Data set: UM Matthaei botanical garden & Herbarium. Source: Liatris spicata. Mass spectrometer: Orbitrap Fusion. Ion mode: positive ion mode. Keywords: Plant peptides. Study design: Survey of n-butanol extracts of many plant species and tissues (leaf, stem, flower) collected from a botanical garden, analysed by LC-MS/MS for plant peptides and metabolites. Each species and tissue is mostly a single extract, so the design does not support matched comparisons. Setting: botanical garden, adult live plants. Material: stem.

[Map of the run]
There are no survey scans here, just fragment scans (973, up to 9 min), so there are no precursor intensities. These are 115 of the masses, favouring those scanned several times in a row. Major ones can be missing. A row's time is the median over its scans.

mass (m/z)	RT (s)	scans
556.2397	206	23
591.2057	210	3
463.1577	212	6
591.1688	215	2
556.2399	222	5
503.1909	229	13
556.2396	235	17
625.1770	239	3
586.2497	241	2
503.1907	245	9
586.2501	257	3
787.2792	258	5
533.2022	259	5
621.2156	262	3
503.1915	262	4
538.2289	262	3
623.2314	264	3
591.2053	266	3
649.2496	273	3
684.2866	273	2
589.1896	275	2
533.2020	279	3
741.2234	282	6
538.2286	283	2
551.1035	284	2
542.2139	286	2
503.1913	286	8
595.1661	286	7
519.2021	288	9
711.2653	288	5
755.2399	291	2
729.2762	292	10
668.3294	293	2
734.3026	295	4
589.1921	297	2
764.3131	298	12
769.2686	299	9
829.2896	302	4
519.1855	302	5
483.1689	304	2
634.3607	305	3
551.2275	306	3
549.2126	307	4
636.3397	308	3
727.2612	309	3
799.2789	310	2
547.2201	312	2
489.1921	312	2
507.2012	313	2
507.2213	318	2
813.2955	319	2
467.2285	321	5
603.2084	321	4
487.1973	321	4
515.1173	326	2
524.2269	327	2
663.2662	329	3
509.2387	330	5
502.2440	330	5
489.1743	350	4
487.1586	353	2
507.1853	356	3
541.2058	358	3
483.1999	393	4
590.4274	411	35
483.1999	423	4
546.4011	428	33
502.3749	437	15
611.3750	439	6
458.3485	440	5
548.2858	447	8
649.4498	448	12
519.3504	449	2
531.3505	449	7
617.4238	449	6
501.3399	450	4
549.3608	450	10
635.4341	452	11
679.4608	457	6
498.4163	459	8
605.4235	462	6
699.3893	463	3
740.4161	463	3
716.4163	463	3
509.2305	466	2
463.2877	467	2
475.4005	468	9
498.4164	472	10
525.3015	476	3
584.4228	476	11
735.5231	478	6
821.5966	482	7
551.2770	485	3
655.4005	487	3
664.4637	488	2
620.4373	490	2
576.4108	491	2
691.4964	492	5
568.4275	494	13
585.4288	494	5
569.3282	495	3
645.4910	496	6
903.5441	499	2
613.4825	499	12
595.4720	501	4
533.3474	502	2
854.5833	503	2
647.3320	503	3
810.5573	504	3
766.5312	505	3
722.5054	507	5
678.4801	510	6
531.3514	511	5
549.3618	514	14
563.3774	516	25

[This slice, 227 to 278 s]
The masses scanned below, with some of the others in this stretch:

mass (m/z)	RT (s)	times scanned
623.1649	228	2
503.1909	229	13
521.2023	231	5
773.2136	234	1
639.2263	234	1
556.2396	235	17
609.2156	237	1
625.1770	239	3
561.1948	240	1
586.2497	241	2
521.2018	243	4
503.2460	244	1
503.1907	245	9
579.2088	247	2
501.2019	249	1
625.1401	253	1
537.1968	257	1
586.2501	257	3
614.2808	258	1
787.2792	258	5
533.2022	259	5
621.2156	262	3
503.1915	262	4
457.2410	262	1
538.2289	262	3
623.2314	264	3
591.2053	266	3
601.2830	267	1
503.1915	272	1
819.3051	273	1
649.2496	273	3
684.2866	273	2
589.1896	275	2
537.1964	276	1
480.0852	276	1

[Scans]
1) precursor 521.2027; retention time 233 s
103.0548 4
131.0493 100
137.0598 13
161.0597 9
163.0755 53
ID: Ion formula C26H33O11+; adduct and structure open.
Peak formulas, by exact mass: 163.0755: C10H11O2+; 161.0597: C10H9O2+; 137.0598: C8H9O2+; 131.0493: C9H7O+; 103.0548: C8H7+

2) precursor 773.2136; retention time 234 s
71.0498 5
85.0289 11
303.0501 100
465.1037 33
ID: Likely formula C33H40O21 ([M+H]+, ion C33H41O21+).
Peak formulas, by exact mass: 465.1037: C21H21O12+; 303.0501: C15H11O7+; 85.0289: C4H5O2+; 71.0498: C4H7O+
Chance of each structure for C33H40O21 [M+H]+: CC1OC(OC2C(Oc3c(-c4ccc(O)c(O)c4)oc4cc(OC5OC(CO)C(O)C(O)C5O)cc(O)c4c3=O)OC(CO)C(O)C2O)C(O)C(O)C1O: 8%; CC1OC(OCC2OC(Oc3c(-c4ccc(O)cc4)oc4cc(O)c(OC5OC(CO)C(O)C(O)C5O)c(O)c4c3=O)C(O)C(O)C2O)C(O)C(O)C1O: 4%; CC1OC(OCC2OC(Oc3cc(O)c4c(=O)c(OC5OC(CO)C(O)C(O)C5O)c(-c5ccc(O)c(O)c5)oc4c3)C(O)C(O)C2O)C(O)C(O)C1O: 3%; not listed: 85%

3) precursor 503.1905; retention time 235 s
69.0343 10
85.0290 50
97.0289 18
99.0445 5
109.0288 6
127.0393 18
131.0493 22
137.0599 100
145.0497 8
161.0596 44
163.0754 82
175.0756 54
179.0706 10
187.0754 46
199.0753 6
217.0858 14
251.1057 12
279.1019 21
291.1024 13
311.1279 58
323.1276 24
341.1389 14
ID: Ion formula C26H31O10+; adduct and structure open.
Peak formulas, by exact mass: 341.1389: C20H21O5+; 323.1276: C20H19O4+; 311.1279: C19H19O4+; 291.1024: C19H15O3+; 279.1019: C18H15O3+; 217.0858: C13H13O3+; 199.0753: C13H11O2+; 187.0754: C12H11O2+; 179.0706: C10H11O3+; 175.0756: C11H11O2+; 163.0754: C10H11O2+; 161.0596: C10H9O2+; 145.0497: C6H9O4+; 137.0599: C8H9O2+; 131.0493: C9H7O+; 127.0393: C6H7O3+; 109.0288: C6H5O2+; 99.0445: C5H7O2+; 97.0289: C5H5O2+; 85.0290: C4H5O2+; 69.0343: C4H5O+

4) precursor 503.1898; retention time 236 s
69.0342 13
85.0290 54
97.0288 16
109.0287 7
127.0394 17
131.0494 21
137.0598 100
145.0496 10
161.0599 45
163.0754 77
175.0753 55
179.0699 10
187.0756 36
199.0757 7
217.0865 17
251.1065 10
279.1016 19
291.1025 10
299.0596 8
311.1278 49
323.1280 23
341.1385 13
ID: Ion formula C26H31O10+; adduct and structure open.
Peak formulas, by exact mass: 341.1385: C20H21O5+; 323.1280: C20H19O4+; 311.1278: C19H19O4+; 291.1025: C19H15O3+; 279.1016: C18H15O3+; 251.1065: C17H15O2+; 217.0865: C13H13O3+; 199.0757: C13H11O2+; 187.0756: C12H11O2+; 179.0699: C10H11O3+; 175.0753: C11H11O2+; 163.0754: C10H11O2+; 161.0599: C10H9O2+; 145.0496: C6H9O4+; 137.0598: C8H9O2+; 131.0494: C9H7O+; 127.0394: C6H7O3+; 109.0287: C6H5O2+; 97.0288: C5H5O2+; 85.0290: C4H5O2+; 69.0342: C4H5O+

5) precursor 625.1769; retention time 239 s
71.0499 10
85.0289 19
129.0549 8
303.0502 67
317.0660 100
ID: Ion formula C28H33O16+; adduct and structure open.
Peak formulas, by exact mass: 317.0660: C16H13O7+; 303.0502: C15H11O7+; 129.0549: C6H9O3+; 85.0289: C4H5O2+; 71.0499: C4H7O+

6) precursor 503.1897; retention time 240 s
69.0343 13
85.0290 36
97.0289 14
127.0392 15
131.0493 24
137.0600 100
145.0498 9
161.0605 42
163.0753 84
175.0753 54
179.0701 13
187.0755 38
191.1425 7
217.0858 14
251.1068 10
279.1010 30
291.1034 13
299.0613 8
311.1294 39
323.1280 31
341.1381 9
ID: Ion formula C26H31O10+; adduct and structure open.
Peak formulas, by exact mass: 341.1381: C20H21O5+; 323.1280: C20H19O4+; 311.1294: C19H19O4+; 279.1010: C18H15O3+; 251.1068: C17H15O2+; 217.0858: C13H13O3+; 191.1425: C13H19O+; 187.0755: C12H11O2+; 179.0701: C10H11O3+; 175.0753: C11H11O2+; 163.0753: C10H11O2+; 161.0605: C10H9O2+; 145.0498: C6H9O4+; 137.0600: C8H9O2+; 131.0493: C9H7O+; 127.0392: C6H7O3+; 97.0289: C5H5O2+; 85.0290: C4H5O2+; 69.0343: C4H5O+

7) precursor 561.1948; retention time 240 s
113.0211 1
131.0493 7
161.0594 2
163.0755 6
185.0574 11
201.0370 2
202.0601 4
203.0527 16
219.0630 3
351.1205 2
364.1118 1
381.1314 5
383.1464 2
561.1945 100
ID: Likely formula C26H34O12 ([M+Na]+, ion C26H34NaO12+).
Peak formulas, by exact mass: 561.1945: precursor; 383.1464: C20H24NaO6+; 381.1314: C20H22NaO6+; 351.1205: C19H20NaO5+; 219.0630: C10H12NaO4+; 203.0527: C6H12NaO6+; 202.0601: C10H11NaO3+•; 201.0370: C6H10NaO6+; 185.0574: C10H10NaO2+; 163.0755: C10H11O2+; 161.0594: C10H9O2+; 131.0493: C9H7O+; 113.0211: C3H6NaO3+
Chance of each structure for C26H34O12 [M+Na]+: COc1ccc(C(OC2OC(CO)C(O)C(O)C2O)C(CO)Oc2ccc(C=CCO)cc2OC)cc1O: 9%; COc1cc(C(OC2OC(CO)C(O)C(O)C2O)C(CO)Oc2ccc(C=CCO)cc2OC)ccc1O: 8%; not listed: 83%

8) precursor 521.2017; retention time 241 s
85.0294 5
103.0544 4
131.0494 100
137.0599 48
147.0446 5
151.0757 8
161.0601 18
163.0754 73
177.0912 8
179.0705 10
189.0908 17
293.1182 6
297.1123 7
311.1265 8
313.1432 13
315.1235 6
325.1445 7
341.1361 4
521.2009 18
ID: Ion formula C26H33O11+; adduct and structure open.
Peak formulas, by exact mass: 521.2009: precursor; 325.1445: C20H21O4+; 315.1235: C18H19O5+; 313.1432: C19H21O4+; 297.1123: C18H17O4+; 293.1182: C19H17O3+; 189.0908: C12H13O2+; 179.0705: C10H11O3+; 177.0912: C11H13O2+; 163.0754: C10H11O2+; 161.0601: C10H9O2+; 151.0757: C9H11O2+; 147.0446: C9H7O2+; 137.0599: C8H9O2+; 131.0494: C9H7O+; 103.0544: C8H7+; 85.0294: C4H5O2+

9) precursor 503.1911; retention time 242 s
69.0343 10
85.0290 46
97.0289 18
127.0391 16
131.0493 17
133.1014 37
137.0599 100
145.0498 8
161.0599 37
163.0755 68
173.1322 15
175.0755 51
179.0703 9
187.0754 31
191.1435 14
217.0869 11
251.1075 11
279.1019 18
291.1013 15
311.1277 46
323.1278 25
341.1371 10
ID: Ion formula C26H31O10+; adduct and structure open.
Peak formulas, by exact mass: 323.1278: C20H19O4+; 311.1277: C19H19O4+; 291.1013: C19H15O3+; 279.1019: C18H15O3+; 251.1075: C17H15O2+; 217.0869: C13H13O3+; 191.1435: C13H19O+; 187.0754: C12H11O2+; 179.0703: C10H11O3+; 175.0755: C11H11O2+; 173.1322: C13H17+; 163.0755: C10H11O2+; 161.0599: C10H9O2+; 145.0498: C6H9O4+; 137.0599: C8H9O2+; 133.1014: C10H13+; 131.0493: C9H7O+; 127.0391: C6H7O3+; 97.0289: C5H5O2+; 85.0290: C4H5O2+; 69.0343: C4H5O+

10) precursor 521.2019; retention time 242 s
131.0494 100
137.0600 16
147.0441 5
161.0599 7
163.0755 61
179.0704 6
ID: Ion formula C26H33O11+; adduct and structure open.
Peak formulas, by exact mass: 179.0704: C10H11O3+; 163.0755: C10H11O2+; 161.0599: C10H9O2+; 147.0441: C9H7O2+; 137.0600: C8H9O2+; 131.0494: C9H7O+

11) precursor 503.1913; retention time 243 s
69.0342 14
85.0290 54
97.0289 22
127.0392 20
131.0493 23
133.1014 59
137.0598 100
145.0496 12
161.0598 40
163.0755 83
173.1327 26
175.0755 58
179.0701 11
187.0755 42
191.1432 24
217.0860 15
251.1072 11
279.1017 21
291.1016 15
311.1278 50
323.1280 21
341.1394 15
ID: Ion formula C26H31O10+; adduct and structure open.
Peak formulas, by exact mass: 341.1394: C20H21O5+; 323.1280: C20H19O4+; 311.1278: C19H19O4+; 291.1016: C19H15O3+; 279.1017: C18H15O3+; 251.1072: C17H15O2+; 217.0860: C13H13O3+; 191.1432: C13H19O+; 187.0755: C12H11O2+; 179.0701: C10H11O3+; 175.0755: C11H11O2+; 173.1327: C13H17+; 163.0755: C10H11O2+; 161.0598: C10H9O2+; 145.0496: C6H9O4+; 137.0598: C8H9O2+; 133.1014: C10H13+; 131.0493: C9H7O+; 127.0392: C6H7O3+; 97.0289: C5H5O2+; 85.0290: C4H5O2+; 69.0342: C4H5O+

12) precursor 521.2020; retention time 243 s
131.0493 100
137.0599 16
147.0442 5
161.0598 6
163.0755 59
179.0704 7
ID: Ion formula C26H33O11+; adduct and structure open.
Peak formulas, by exact mass: 179.0704: C10H11O3+; 163.0755: C10H11O2+; 161.0598: C10H9O2+; 147.0442: C9H7O2+; 137.0599: C8H9O2+; 131.0493: C9H7O+

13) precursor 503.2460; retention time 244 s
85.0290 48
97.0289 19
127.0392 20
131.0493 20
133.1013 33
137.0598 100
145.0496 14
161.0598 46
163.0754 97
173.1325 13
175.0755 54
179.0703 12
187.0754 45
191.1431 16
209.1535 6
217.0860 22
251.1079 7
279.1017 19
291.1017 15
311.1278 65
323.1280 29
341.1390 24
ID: Formula candidates: C28H39O6S+, score 0.70. Assuming C28H39O6S+: fragments: 341.1390 C20H21O5+, 323.1280 C20H19O4+, 311.1278 C19H19O4+, 279.1017 C18H15O3+, 251.1079 C17H15O2+, 217.0860 C13H13O3+, 209.1535 C13H21O2+, 191.1431 C13H19O+, 187.0754 C12H11O2+, 179.0703 C10H11O3+, 175.0755 C11H11O2+, 173.1325 C13H17+, 163.0754 C10H11O2+, 161.0598 C10H9O2+, 145.0496 C6H9O4+, 137.0598 C8H9O2+, 133.1013 C10H13+, 131.0493 C9H7O+, 127.0392 C6H7O3+, 97.0289 C5H5O2+, 85.0290 C4H5O2+.

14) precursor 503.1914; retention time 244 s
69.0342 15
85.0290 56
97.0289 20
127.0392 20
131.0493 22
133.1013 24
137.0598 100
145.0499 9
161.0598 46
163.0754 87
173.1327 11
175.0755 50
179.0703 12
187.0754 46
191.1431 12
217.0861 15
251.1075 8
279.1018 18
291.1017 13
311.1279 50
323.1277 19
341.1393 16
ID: Ion formula C26H31O10+; adduct and structure open.
Peak formulas, by exact mass: 341.1393: C20H21O5+; 323.1277: C20H19O4+; 311.1279: C19H19O4+; 291.1017: C19H15O3+; 279.1018: C18H15O3+; 251.1075: C17H15O2+; 217.0861: C13H13O3+; 191.1431: C13H19O+; 187.0754: C12H11O2+; 179.0703: C10H11O3+; 175.0755: C11H11O2+; 173.1327: C13H17+; 163.0754: C10H11O2+; 161.0598: C10H9O2+; 145.0499: C6H9O4+; 137.0598: C8H9O2+; 133.1013: C10H13+; 131.0493: C9H7O+; 127.0392: C6H7O3+; 97.0289: C5H5O2+; 85.0290: C4H5O2+; 69.0342: C4H5O+

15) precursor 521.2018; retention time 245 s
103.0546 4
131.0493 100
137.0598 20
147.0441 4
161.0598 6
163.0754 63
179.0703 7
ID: Ion formula C26H33O11+; adduct and structure open.
Peak formulas, by exact mass: 179.0703: C10H11O3+; 163.0754: C10H11O2+; 161.0598: C10H9O2+; 147.0441: C9H7O2+; 137.0598: C8H9O2+; 131.0493: C9H7O+; 103.0546: C8H7+

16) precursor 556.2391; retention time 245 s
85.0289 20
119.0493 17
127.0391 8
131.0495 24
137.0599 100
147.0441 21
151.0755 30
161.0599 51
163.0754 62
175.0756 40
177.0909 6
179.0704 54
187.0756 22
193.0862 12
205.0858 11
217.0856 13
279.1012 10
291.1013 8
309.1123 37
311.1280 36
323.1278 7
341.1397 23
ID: Elutes with scan 7, and together they fit one molecule, C26H34O12, as [M+Na]+ there and [M+NH4]+ here. Tentatively COc1cc(C(OC2OC(CO)C(O)C(O)C2O)C(CO)Oc2ccc(C=CCO)cc2OC)ccc1O or a related isomer (C26H34O12, [M+NH4]+).
Peak formulas, by exact mass: 291.1013: C19H15O3+; 279.1012: C18H15O3+; 217.0856: C13H13O3+; 205.0858: C12H13O3+; 193.0862: C11H13O3+; 187.0756: C12H11O2+; 179.0704: C10H11O3+; 177.0909: C11H13O2+; 175.0756: C11H11O2+; 163.0754: C10H11O2+; 161.0599: C10H9O2+; 151.0755: C9H11O2+; 147.0441: C9H7O2+; 137.0599: C8H9O2+; 131.0495: C9H7O+; 127.0391: C6H7O3+; 119.0493: C8H7O+; 85.0289: C4H5O2+

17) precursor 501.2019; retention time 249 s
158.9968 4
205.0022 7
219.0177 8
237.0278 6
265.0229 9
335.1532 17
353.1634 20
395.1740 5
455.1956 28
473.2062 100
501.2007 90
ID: Formula candidates: C21H33N4O8S+, score 0.19. Losses from the precursor: CO to 473.2062, CH2O2 to 455.1956.

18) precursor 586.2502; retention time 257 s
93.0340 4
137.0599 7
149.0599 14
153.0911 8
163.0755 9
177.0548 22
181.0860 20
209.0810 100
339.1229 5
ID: Tentatively Citrusin B, COc1cc(C(O)C(CO)Oc2c(OC)cc(C=CCO)cc2OC)ccc1OC1OC(CO)C(O)C(O)C1O or a related isomer (C27H36O13, [M+NH4]+).
Peak formulas, by exact mass: 209.0810: C11H13O4+; 181.0860: C10H13O3+; 177.0548: C10H9O3+; 163.0755: C10H11O2+; 153.0911: C9H13O2+; 149.0599: C9H9O2+; 137.0599: C8H9O2+; 93.0340: C6H5O+
Chance of each structure for C27H36O13 [M+NH4]+: Citrusin B, COc1cc(C(O)C(CO)Oc2c(OC)cc(C=CCO)cc2OC)ccc1OC1OC(CO)C(O)C(O)C1O: 30%; Guaiacylglycerol beta-sinapyl ether 7-O-glucoside, COc1cc(C(OC2OC(CO)C(O)C(O)C2O)C(CO)Oc2c(OC)cc(C=CCO)cc2OC)ccc1O: 11%; COc1cc(C(O)C(CO)Oc2c(OC)cc(C=CCOC3OC(CO)C(O)C(O)C3O)cc2OC)ccc1O: 3%; not listed: 56%

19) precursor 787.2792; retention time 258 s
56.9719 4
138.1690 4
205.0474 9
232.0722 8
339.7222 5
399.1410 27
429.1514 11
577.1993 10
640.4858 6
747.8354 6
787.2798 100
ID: Likely formula C37H48O17 ([M+Na]+, ion C37H48NaO17+). A better scan would help confirm this.
Peak formulas, by exact mass: 787.2798: precursor; 429.1514: C21H26NaO8+; 399.1410: C20H24NaO7+; 205.0474: C9H10NaO4+

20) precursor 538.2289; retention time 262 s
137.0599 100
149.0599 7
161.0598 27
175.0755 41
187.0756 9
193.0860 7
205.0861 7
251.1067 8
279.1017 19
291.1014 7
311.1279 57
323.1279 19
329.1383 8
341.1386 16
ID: Tentatively COc1cc(C2Oc3c(OC)cc(C=CCO)cc3C2COC2OC(CO)C(O)C(O)C2O)ccc1O or a related isomer (C26H32O11, [M+NH4]+).
Peak formulas, by exact mass: 341.1386: C20H21O5+; 329.1383: C19H21O5+; 311.1279: C19H19O4+; 291.1014: C19H15O3+; 279.1017: C18H15O3+; 251.1067: C17H15O2+; 205.0861: C12H13O3+; 193.0860: C11H13O3+; 187.0756: C12H11O2+; 175.0755: C11H11O2+; 161.0598: C10H9O2+; 149.0599: C9H9O2+; 137.0599: C8H9O2+

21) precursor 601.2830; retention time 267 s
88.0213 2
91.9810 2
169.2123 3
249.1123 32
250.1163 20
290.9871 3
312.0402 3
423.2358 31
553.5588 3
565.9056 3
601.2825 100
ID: Likely formula C27H46O13 ([M+Na]+, ion C27H46NaO13+). Likely class: Prenol lipids. A better scan would help confirm this.
Peak formulas, by exact mass: 601.2825: precursor; 423.2358: C21H36NaO7+; 249.1123: C14H17O4+

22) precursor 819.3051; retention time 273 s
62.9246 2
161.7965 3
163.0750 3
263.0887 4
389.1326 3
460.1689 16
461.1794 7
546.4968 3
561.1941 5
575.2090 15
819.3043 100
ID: Tentative composition C38H52NaO18+.
Peak formulas, by exact mass: 819.3043: precursor; 575.2090: C27H36NaO12+; 561.1941: C26H34NaO12+; 461.1794: C22H30NaO9+; 389.1326: C31H17+; 263.0887: C12H16NaO5+; 163.0750: C10H11O2+

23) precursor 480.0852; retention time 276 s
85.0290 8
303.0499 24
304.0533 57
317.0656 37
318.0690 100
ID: Tentative composition C21H19O13+. What was isolated is the M+1 isotope of that ion.

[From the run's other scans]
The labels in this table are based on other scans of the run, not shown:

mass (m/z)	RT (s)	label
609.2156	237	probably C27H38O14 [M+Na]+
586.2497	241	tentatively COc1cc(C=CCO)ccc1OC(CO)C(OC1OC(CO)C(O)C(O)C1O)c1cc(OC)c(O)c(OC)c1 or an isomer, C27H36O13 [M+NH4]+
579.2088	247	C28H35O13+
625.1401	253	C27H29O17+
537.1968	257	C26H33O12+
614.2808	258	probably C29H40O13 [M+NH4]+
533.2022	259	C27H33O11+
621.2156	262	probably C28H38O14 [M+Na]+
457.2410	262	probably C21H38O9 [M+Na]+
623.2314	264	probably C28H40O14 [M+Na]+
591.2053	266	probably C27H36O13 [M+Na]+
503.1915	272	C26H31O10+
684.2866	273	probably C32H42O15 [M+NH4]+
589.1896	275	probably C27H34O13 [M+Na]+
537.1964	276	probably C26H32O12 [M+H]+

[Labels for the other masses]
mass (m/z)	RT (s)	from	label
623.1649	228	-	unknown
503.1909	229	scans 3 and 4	C26H31O10+
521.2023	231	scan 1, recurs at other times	C26H33O11+ (perhaps background, or a peak's tail)
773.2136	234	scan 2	probably C33H40O21 [M+H]+
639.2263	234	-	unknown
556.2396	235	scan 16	tentatively COc1cc(C(OC2OC(CO)C(O)C(O)C2O)C(CO)Oc2ccc(C=CCO)cc2OC)ccc1O or an isomer, C26H34O12 [M+NH4]+
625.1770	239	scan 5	C28H33O16+
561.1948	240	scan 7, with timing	probably [M+Na]+ of the molecule that gives 556.2396 (C26H34O12)
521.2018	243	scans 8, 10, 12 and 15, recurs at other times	C26H33O11+ (perhaps background, or a peak's tail)
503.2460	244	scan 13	unknown
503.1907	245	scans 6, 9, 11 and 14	C26H31O10+
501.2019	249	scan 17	unknown
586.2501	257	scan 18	tentatively Citrusin B or an isomer, C27H36O13 [M+NH4]+
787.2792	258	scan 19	probably C37H48O17 [M+Na]+
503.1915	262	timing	probably [M+H-H2O]+ of the molecule that gives 538.2289 (C26H32O11)
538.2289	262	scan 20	tentatively COc1cc(C2Oc3c(OC)cc(C=CCO)cc3C2COC2OC(CO)C(O)C(O)C2O)ccc1O or an isomer, C26H32O11 [M+NH4]+
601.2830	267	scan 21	probably C27H46O13 [M+Na]+
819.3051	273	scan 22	tentatively C38H52NaO18+
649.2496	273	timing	probably [M+H-H2O]+ of the molecule that gives 684.2866 (C32H42O15)
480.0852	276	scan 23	perhaps an isotope peak of C21H19O13+

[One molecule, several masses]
- At 235 s, 2 masses probably come from one molecule, tentatively COc1cc(C(OC2OC(CO)C(O)C(O)C2O)C(CO)Oc2ccc(C=CCO)cc2OC)ccc1O or an isomer (C26H34O12): 556.2396 [M+NH4]+ and 561.1948 [M+Na]+.
- At 262 s, 2 masses probably come from one molecule, tentatively COc1cc(C2Oc3c(OC)cc(C=CCO)cc3C2COC2OC(CO)C(O)C(O)C2O)ccc1O or an isomer (C26H32O11): 538.2289 [M+NH4]+ and 503.1915 [M+H-H2O]+.
- At 273 s, 2 masses probably come from one molecule, C32H42O15: 684.2866 [M+NH4]+ and 649.2496 [M+H-H2O]+.